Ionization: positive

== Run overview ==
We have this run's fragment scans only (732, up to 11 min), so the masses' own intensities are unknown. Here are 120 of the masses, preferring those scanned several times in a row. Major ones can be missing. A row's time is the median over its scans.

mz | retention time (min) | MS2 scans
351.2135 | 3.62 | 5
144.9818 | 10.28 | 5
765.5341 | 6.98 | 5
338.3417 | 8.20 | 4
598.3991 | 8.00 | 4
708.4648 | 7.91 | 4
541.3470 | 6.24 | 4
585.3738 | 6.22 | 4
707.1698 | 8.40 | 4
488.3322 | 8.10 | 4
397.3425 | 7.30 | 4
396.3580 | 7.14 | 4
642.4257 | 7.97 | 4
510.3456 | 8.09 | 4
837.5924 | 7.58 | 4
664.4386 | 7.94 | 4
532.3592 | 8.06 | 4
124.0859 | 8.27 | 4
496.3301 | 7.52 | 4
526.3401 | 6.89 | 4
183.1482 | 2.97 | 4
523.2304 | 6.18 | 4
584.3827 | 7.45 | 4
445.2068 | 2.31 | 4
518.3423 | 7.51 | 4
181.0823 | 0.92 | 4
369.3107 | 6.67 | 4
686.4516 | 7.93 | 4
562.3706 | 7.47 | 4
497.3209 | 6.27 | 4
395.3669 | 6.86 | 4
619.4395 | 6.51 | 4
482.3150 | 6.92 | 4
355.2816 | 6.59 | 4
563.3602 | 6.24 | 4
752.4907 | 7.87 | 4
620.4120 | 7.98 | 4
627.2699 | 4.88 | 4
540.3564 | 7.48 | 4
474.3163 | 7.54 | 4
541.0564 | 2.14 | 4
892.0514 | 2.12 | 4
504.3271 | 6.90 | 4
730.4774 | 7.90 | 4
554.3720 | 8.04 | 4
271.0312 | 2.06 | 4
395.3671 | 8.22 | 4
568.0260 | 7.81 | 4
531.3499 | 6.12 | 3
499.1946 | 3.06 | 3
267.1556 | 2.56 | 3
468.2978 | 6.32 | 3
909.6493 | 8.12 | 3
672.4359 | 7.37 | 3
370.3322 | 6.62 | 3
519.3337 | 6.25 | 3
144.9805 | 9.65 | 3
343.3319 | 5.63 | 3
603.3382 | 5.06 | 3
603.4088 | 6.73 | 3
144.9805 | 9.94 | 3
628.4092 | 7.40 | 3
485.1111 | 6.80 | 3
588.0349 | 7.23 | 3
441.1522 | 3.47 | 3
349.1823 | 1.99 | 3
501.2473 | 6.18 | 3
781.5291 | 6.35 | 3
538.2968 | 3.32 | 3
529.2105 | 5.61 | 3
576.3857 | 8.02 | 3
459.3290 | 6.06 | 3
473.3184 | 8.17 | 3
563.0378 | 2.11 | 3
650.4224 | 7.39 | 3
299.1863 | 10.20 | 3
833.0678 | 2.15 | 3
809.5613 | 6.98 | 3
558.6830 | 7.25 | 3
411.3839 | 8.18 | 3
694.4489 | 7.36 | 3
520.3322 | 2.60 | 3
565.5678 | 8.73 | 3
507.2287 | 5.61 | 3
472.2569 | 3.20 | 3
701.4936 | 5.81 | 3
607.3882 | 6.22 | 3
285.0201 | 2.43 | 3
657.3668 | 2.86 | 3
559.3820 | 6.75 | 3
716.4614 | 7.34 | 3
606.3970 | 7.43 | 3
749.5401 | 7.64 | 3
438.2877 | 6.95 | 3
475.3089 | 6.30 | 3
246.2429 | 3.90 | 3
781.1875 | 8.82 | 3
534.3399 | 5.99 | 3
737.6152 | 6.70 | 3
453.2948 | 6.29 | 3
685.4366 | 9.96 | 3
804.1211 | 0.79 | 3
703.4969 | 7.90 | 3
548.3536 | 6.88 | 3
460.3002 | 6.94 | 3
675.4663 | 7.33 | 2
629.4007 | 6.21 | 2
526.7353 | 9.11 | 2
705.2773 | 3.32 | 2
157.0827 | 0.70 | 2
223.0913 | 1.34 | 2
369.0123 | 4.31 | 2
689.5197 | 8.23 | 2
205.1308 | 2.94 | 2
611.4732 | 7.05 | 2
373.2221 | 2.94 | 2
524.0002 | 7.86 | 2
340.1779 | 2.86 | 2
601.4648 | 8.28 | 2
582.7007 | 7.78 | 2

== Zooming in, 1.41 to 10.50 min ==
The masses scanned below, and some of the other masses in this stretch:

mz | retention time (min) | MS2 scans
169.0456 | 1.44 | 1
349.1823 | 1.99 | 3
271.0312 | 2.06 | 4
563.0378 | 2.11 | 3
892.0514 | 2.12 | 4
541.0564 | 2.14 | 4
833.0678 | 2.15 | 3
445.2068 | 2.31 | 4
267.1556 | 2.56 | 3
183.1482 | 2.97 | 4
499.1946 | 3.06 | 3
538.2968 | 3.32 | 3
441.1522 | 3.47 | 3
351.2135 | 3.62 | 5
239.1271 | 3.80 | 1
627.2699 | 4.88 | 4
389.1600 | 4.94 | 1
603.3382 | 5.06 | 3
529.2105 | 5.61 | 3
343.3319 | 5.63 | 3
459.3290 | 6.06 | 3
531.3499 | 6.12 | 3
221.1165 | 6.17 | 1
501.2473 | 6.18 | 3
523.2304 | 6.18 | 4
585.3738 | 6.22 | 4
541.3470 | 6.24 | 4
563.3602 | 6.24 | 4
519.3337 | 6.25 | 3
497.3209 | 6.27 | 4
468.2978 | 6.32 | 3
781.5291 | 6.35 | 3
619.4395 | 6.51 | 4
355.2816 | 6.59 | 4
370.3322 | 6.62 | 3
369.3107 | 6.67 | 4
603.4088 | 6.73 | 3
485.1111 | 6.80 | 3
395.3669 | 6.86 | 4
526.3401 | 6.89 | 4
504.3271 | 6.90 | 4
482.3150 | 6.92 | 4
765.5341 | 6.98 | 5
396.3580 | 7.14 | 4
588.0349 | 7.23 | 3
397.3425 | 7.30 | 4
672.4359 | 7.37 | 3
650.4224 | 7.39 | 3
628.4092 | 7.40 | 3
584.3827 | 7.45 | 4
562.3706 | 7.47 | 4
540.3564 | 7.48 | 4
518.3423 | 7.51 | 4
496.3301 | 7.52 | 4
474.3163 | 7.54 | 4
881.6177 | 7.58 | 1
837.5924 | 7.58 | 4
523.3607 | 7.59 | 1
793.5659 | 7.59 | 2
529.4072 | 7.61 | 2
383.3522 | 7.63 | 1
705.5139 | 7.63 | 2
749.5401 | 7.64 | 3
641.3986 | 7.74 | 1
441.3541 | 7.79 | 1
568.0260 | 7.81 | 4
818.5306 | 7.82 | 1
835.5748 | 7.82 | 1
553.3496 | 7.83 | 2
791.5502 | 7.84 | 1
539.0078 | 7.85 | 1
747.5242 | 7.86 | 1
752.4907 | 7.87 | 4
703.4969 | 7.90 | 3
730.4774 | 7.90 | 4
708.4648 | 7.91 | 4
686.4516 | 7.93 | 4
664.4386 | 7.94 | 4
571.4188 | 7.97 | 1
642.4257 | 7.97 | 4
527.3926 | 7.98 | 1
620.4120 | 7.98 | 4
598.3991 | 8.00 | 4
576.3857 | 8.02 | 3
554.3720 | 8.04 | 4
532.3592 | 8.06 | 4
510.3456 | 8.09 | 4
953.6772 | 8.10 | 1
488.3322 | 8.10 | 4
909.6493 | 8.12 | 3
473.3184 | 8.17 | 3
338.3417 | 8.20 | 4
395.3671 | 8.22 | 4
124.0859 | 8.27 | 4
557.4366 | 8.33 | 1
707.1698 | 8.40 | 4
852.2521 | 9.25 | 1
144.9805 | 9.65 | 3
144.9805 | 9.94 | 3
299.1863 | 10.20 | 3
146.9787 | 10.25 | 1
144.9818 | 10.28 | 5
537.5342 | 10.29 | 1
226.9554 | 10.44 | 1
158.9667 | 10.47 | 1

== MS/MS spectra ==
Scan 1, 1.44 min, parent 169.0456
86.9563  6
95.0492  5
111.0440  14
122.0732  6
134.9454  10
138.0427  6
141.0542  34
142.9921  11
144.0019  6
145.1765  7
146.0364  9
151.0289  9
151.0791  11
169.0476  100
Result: No annotation.

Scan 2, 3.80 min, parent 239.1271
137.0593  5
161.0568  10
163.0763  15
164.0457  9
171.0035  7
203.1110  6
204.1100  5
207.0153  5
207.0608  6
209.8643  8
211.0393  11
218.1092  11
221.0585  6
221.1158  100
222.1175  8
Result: Tentative composition C13H19O4+. Confidence 0.81.
Annotated peaks: 221.1158 C13H17O3+ (loss of H2O); 137.0593 C8H9O2+

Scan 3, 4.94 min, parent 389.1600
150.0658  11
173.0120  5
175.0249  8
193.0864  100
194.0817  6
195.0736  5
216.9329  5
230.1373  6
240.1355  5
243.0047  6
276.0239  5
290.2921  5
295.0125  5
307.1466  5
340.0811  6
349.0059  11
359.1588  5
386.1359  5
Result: Ion C21H25O7+, likely [M+H]+ of C21H24O7; structure open. This scan alone may not settle the call. Confidence 0.77.
Annotated peaks: 193.0864 C11H13O3+

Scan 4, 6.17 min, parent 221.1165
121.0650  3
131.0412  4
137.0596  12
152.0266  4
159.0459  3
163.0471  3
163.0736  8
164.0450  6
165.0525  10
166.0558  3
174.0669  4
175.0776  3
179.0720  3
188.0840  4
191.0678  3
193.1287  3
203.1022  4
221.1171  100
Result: Ion formula C13H17O3+; adduct and structure open.

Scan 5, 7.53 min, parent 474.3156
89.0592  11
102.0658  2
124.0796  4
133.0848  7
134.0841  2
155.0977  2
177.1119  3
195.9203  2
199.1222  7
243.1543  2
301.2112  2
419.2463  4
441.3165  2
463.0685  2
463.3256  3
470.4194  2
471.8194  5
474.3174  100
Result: Small ions: 102.0658 C3H8N3O+, 89.0592 C4H9O2+. Often a marker: 89.0592 (polyethylene glycol unit); isomers are possible.

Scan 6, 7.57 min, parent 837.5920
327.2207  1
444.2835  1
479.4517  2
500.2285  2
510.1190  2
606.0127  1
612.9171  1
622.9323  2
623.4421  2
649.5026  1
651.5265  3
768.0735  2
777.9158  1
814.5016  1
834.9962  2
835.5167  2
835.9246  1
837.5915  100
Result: Tentative composition C42H86NaO14+. Another ion of the same compound would help confirm this.

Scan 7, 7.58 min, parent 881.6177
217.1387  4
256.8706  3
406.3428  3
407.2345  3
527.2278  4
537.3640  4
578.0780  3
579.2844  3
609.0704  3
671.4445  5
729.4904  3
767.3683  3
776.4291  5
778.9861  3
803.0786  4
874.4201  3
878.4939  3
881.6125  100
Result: Tentative composition C44H90NaO15+. Another ion of the same compound would help confirm this.

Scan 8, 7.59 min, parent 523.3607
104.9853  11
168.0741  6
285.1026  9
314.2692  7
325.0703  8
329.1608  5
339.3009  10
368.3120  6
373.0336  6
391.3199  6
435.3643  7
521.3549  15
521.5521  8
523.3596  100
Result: Tentative composition C28H52NaO7+. This scan alone may not settle the call.

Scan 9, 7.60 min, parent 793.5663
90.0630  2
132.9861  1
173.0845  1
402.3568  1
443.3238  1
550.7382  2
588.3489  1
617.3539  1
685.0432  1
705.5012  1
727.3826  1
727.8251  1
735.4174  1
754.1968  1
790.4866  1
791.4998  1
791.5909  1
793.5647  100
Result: Tentative composition C40H82NaO13+. Another ion of the same compound would help confirm this.

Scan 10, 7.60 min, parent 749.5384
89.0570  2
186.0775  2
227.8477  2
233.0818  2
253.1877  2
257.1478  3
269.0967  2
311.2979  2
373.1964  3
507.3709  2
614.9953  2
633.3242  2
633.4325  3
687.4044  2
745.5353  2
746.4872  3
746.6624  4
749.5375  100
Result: Tentative composition C38H78NaO12+. Another ion of the same compound would help confirm this.

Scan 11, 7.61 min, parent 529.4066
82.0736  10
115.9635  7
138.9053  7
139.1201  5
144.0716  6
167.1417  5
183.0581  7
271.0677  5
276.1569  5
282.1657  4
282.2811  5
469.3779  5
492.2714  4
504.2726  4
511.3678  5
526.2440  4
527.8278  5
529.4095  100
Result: Tentative composition C28H58NaO7+. Another ion of the same compound would help confirm this.

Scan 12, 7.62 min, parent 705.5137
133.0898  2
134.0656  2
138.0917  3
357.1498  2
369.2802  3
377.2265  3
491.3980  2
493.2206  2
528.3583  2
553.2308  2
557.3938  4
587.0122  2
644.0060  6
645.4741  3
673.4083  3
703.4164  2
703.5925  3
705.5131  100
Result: Tentative composition C37H74N2O8P+. This scan alone may not settle the call.

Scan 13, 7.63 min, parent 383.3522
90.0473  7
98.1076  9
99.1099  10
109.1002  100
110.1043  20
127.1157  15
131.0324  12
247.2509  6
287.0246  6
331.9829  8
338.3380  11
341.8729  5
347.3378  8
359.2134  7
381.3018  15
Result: Ion C24H47O3+, likely [M+H]+ of C24H46O3; structure open. This scan alone may not settle the call. Confidence 0.84.
Annotated peaks: 109.1002 C8H13+

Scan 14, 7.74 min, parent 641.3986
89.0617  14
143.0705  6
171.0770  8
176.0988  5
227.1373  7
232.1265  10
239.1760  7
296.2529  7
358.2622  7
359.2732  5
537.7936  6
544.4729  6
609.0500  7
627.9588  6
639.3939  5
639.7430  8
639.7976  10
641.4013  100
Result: Tentative composition C36H58NaO8+. This scan alone may not settle the call.

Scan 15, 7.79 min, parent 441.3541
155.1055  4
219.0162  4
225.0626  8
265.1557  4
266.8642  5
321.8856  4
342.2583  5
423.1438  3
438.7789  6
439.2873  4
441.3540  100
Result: Tentative composition C24H50NaO5+. Another ion of the same compound would help confirm this.

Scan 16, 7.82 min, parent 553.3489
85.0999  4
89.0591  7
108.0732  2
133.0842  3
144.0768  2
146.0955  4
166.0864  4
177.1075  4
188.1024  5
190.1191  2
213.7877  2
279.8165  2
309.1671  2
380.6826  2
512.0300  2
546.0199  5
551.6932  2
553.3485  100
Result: Tentative composition C32H50NaO6+. This scan alone may not settle the call.

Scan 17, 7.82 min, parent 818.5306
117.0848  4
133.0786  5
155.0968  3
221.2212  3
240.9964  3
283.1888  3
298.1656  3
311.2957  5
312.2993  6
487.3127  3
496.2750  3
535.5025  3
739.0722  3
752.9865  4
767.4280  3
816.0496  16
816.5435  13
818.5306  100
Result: Tentative composition C46H77NO9P+. This scan alone may not settle the call.

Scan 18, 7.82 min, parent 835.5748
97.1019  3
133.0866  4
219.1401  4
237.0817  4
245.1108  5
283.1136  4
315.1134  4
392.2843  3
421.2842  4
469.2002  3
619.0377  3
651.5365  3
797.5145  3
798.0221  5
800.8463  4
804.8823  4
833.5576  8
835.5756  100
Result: Tentative composition C42H84NaO14+. Another ion of the same compound would help confirm this.

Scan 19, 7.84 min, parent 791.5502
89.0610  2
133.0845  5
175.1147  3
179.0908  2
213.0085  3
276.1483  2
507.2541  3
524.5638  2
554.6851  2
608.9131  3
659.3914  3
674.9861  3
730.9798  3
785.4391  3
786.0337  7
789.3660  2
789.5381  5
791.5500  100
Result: Tentative composition C41H80N2O10P+. This scan alone may not settle the call.

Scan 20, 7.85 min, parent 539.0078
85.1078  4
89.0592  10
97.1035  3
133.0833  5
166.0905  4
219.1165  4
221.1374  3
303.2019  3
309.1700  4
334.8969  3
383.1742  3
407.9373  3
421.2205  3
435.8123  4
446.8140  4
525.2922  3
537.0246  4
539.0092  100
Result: Small ions: 89.0592 C4H9O2+. Often a marker: 89.0592 (polyethylene glycol unit); isomers are possible.

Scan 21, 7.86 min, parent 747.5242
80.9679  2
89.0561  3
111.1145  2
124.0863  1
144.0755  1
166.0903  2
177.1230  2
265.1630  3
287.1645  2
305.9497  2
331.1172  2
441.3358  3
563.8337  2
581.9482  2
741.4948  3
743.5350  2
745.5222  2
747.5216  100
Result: Tentative composition C38H76NaO12+. This scan alone may not settle the call.

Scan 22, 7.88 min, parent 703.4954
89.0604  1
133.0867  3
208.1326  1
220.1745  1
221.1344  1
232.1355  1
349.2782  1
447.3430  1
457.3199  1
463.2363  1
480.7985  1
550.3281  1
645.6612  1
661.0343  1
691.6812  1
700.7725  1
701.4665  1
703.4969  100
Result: Tentative composition C36H72NaO11+. This scan alone may not settle the call.

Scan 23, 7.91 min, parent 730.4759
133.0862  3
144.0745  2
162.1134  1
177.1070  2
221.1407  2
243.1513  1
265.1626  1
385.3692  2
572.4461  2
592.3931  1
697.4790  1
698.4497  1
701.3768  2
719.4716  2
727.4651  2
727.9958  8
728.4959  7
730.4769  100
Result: Losses from the precursor: CH4O to 698.4497. Small ions: 133.0862 C6H13O3+. Often a marker: 133.0862 (polyethylene glycol unit); isomers are possible.

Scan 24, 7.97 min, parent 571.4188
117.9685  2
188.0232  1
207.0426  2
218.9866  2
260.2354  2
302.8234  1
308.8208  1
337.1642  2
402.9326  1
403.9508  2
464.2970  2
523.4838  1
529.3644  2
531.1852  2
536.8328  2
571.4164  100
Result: Tentative composition C30H60NaO8+. Another ion of the same compound would help confirm this.

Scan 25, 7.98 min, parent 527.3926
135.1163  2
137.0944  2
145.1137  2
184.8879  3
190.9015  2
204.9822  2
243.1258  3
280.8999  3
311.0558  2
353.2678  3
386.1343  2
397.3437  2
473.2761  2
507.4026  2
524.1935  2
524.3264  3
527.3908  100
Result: Tentative composition C28H56NaO7+. Another ion of the same compound would help confirm this.

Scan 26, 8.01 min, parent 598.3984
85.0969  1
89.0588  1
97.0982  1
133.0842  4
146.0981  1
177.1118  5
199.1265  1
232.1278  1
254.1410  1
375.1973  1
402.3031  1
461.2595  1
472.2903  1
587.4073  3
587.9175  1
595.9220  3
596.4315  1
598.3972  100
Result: Small ions: 89.0588 C4H9O2+. Often a marker: 89.0588 (polyethylene glycol unit); isomers are possible.

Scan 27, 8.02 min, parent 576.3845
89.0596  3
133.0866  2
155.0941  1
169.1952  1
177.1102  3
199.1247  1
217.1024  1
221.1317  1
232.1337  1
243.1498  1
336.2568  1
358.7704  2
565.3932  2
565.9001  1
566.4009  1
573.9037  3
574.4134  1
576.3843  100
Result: Small ions: 169.1952 C12H25+, 89.0596 C4H9O2+. Often a marker: 89.0596 (polyethylene glycol unit); isomers are possible.

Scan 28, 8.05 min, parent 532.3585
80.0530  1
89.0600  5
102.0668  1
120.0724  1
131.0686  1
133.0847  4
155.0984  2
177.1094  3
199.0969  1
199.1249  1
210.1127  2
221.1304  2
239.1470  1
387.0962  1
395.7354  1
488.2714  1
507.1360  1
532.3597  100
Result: Small ions: 89.0600 C4H9O2+. Often a marker: 89.0600 (polyethylene glycol unit); isomers are possible.

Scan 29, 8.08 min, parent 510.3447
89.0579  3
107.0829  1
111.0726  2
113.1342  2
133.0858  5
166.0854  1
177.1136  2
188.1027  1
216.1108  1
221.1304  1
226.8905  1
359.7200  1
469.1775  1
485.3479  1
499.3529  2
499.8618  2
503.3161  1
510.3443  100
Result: Tentative composition C28H48NO7+. This scan alone may not settle the call.

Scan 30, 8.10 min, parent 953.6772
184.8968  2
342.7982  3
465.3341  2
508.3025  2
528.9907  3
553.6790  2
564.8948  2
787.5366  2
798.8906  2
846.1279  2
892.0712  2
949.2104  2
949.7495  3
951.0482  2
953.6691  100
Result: Tentative composition C48H98NaO16+. Another ion of the same compound would help confirm this.

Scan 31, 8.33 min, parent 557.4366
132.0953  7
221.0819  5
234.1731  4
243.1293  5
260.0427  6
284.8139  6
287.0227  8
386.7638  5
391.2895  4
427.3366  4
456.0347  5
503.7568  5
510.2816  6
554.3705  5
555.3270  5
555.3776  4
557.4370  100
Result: Tentative composition C30H62NaO7+. Another ion of the same compound would help confirm this.

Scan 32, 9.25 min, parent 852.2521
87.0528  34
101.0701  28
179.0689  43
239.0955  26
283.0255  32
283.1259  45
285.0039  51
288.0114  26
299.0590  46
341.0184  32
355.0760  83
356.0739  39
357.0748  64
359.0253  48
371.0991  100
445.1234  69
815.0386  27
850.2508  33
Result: Small ions: 101.0701 C4H9N2O+.

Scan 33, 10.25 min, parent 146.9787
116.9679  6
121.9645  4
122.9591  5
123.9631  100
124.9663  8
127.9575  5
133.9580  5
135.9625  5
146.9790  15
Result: Reads as inorganic or metal-containing ion. Confidence 0.80.

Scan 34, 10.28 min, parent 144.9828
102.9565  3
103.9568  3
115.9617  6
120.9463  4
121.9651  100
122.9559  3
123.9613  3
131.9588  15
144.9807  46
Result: Reads as inorganic or metal-containing ion. Confidence 0.80.

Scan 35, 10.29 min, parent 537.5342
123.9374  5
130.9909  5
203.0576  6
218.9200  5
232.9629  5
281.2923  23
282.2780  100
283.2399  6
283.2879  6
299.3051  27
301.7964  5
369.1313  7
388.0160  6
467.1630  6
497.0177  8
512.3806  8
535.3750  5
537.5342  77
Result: Ion C34H69N2O2+, likely [M+H]+ of C34H68N2O2; structure open. Confidence 0.79.
Structure candidates for C34H68N2O2 [M+H]+, most likely first: N-[2-(hexadecanoylamino)ethyl]hexadecanamide, CCCCCCCCCCCCCCCC(=O)NCCNC(=O)CCCCCCCCCCCCCCC: 0.38; 2-hexyl-N-[2-(2-hexyldecanoylamino)ethyl]decanamide, CCCCCCCCC(CCCCCC)C(=O)NCCNC(=O)C(CCCCCC)CCCCCCCC: 0.08; something else: 0.54
Annotated peaks: 537.5342 precursor; 299.3051 C18H39N2O+; 282.2780 C18H36NO+

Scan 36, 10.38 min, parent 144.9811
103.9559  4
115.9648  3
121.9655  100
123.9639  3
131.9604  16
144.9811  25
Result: Reads as inorganic or metal-containing ion. Confidence 0.80.

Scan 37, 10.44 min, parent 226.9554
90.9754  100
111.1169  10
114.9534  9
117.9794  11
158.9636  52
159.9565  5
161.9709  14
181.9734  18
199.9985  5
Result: Reads as inorganic or metal-containing ion. Confidence 0.80.

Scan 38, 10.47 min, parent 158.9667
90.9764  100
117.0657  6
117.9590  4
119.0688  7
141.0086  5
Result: Reads as salt cluster ion. Confidence 0.65.

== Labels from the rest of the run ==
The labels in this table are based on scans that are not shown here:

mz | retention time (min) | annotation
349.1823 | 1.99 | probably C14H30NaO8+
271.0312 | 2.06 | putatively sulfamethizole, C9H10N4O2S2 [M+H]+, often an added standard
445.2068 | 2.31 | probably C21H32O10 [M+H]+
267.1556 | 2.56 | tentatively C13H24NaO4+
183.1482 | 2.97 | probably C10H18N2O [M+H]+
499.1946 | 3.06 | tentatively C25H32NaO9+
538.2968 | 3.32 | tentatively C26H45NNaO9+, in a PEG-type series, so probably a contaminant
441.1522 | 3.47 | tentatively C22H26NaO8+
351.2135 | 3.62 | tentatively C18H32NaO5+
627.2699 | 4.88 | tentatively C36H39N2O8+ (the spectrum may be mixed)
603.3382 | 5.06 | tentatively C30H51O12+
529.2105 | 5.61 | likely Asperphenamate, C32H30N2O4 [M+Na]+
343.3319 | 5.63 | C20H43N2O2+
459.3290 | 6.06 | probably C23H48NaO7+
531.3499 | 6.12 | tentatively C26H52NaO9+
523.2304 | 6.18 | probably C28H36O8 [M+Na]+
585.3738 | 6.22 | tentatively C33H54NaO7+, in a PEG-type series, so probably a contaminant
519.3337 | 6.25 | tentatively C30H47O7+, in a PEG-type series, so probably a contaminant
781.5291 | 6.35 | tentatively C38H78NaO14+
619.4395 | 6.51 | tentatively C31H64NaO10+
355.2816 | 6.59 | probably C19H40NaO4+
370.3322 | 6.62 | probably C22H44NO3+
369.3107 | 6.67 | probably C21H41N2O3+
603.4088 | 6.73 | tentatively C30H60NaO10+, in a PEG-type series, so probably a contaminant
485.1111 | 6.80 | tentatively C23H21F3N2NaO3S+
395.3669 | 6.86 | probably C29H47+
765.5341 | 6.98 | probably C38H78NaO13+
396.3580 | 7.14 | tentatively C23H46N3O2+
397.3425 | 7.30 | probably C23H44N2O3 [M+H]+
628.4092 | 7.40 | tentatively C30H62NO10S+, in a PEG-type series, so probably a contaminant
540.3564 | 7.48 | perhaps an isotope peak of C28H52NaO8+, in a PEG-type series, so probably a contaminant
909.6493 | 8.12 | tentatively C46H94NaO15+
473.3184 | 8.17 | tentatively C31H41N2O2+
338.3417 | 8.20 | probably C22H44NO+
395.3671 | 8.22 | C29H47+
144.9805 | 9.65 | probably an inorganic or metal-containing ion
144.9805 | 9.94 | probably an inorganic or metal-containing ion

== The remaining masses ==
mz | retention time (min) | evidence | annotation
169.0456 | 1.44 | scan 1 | unknown
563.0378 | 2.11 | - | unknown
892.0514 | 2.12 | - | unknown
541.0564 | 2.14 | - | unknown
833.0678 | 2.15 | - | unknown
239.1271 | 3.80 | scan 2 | tentatively C13H19O4+
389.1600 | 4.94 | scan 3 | probably C21H24O7 [M+H]+
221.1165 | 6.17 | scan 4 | probably C13H17O3+
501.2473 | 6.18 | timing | probably [M+H]+ of the molecule that gives 523.2304 (C28H36O8)
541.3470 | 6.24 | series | probably an ethoxylated polymer, in a series 44.026 Da apart in neutral mass
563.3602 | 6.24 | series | probably an ethoxylated polymer, in a series 44.026 Da apart in neutral mass
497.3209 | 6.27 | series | probably an ethoxylated polymer, in a series 44.026 Da apart in neutral mass
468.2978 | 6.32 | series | probably an ethoxylated polymer, in a series 44.026 Da apart in neutral mass
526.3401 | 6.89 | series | probably an ethoxylated polymer, in a series 44.026 Da apart in neutral mass
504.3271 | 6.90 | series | probably an ethoxylated polymer, in a series 44.026 Da apart in neutral mass
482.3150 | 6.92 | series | probably an ethoxylated polymer, in a series 44.026 Da apart in neutral mass
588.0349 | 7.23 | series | probably an ethoxylated polymer, in a series 44.026 Da apart in neutral mass
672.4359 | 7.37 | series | probably an ethoxylated polymer, in a series 44.026 Da apart in neutral mass
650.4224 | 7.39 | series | probably an ethoxylated polymer, in a series 44.026 Da apart in neutral mass
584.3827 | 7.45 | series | probably an ethoxylated polymer, in a series 44.026 Da apart in neutral mass
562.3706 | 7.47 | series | probably an ethoxylated polymer, in a series 44.026 Da apart in neutral mass
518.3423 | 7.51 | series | probably an ethoxylated polymer, in a series 44.026 Da apart in neutral mass
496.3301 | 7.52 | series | probably an ethoxylated polymer, in a series 44.026 Da apart in neutral mass
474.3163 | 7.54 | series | probably an ethoxylated polymer, in a series 44.026 Da apart in neutral mass
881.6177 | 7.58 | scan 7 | tentatively C44H90NaO15+
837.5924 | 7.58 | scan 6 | tentatively C42H86NaO14+
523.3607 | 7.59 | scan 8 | tentatively C28H52NaO7+
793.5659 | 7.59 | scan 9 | tentatively C40H82NaO13+
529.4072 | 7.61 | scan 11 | tentatively C28H58NaO7+
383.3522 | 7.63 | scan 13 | probably C24H46O3 [M+H]+
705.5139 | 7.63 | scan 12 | tentatively C37H74N2O8P+
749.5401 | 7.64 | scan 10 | tentatively C38H78NaO12+
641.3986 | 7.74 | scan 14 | tentatively C36H58NaO8+
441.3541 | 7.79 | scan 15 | tentatively C24H50NaO5+
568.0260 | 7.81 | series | probably an ethoxylated polymer, in a series 44.026 Da apart in neutral mass
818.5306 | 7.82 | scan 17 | tentatively C46H77NO9P+, in a PEG-type series, so probably a contaminant
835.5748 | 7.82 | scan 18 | tentatively C42H84NaO14+
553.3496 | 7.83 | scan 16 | tentatively C32H50NaO6+, in a PEG-type series, so probably a contaminant
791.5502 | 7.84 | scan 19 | tentatively C41H80N2O10P+
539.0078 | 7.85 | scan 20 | unknown
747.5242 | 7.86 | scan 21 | tentatively C38H76NaO12+
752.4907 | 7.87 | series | probably an ethoxylated polymer, in a series 44.026 Da apart in neutral mass
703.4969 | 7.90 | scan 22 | tentatively C36H72NaO11+
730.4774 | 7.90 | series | probably an ethoxylated polymer, in a series 44.026 Da apart in neutral mass
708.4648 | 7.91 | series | probably an ethoxylated polymer, in a series 44.026 Da apart in neutral mass
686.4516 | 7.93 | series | probably an ethoxylated polymer, in a series 44.026 Da apart in neutral mass
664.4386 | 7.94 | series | probably an ethoxylated polymer, in a series 44.026 Da apart in neutral mass
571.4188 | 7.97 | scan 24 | tentatively C30H60NaO8+
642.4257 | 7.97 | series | probably an ethoxylated polymer, in a series 44.026 Da apart in neutral mass
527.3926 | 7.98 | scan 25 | tentatively C28H56NaO7+
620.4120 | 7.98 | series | probably an ethoxylated polymer, in a series 44.026 Da apart in neutral mass
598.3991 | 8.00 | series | probably an ethoxylated polymer, in a series 44.026 Da apart in neutral mass
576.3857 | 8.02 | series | probably an ethoxylated polymer, in a series 44.026 Da apart in neutral mass
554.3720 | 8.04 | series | probably an ethoxylated polymer, in a series 44.026 Da apart in neutral mass
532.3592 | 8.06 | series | probably an ethoxylated polymer, in a series 44.026 Da apart in neutral mass
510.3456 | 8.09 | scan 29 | tentatively C28H48NO7+, in a PEG-type series, so probably a contaminant
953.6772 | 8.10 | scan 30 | tentatively C48H98NaO16+
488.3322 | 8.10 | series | probably an ethoxylated polymer, in a series 44.026 Da apart in neutral mass
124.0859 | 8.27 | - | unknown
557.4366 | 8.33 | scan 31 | tentatively C30H62NaO7+
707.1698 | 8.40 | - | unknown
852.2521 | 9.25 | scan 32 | unknown
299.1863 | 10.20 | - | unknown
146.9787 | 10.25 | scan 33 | probably an inorganic or metal-containing ion
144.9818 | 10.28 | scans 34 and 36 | probably an inorganic or metal-containing ion
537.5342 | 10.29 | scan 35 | probably C34H68N2O2 [M+H]+
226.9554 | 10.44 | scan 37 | probably an inorganic or metal-containing ion
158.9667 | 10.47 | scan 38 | probably a salt cluster ion

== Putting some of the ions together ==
- At 6.18 min, 2 masses probably come from one molecule, C28H36O8: 523.2304 [M+Na]+ and 501.2473 [M+H]+.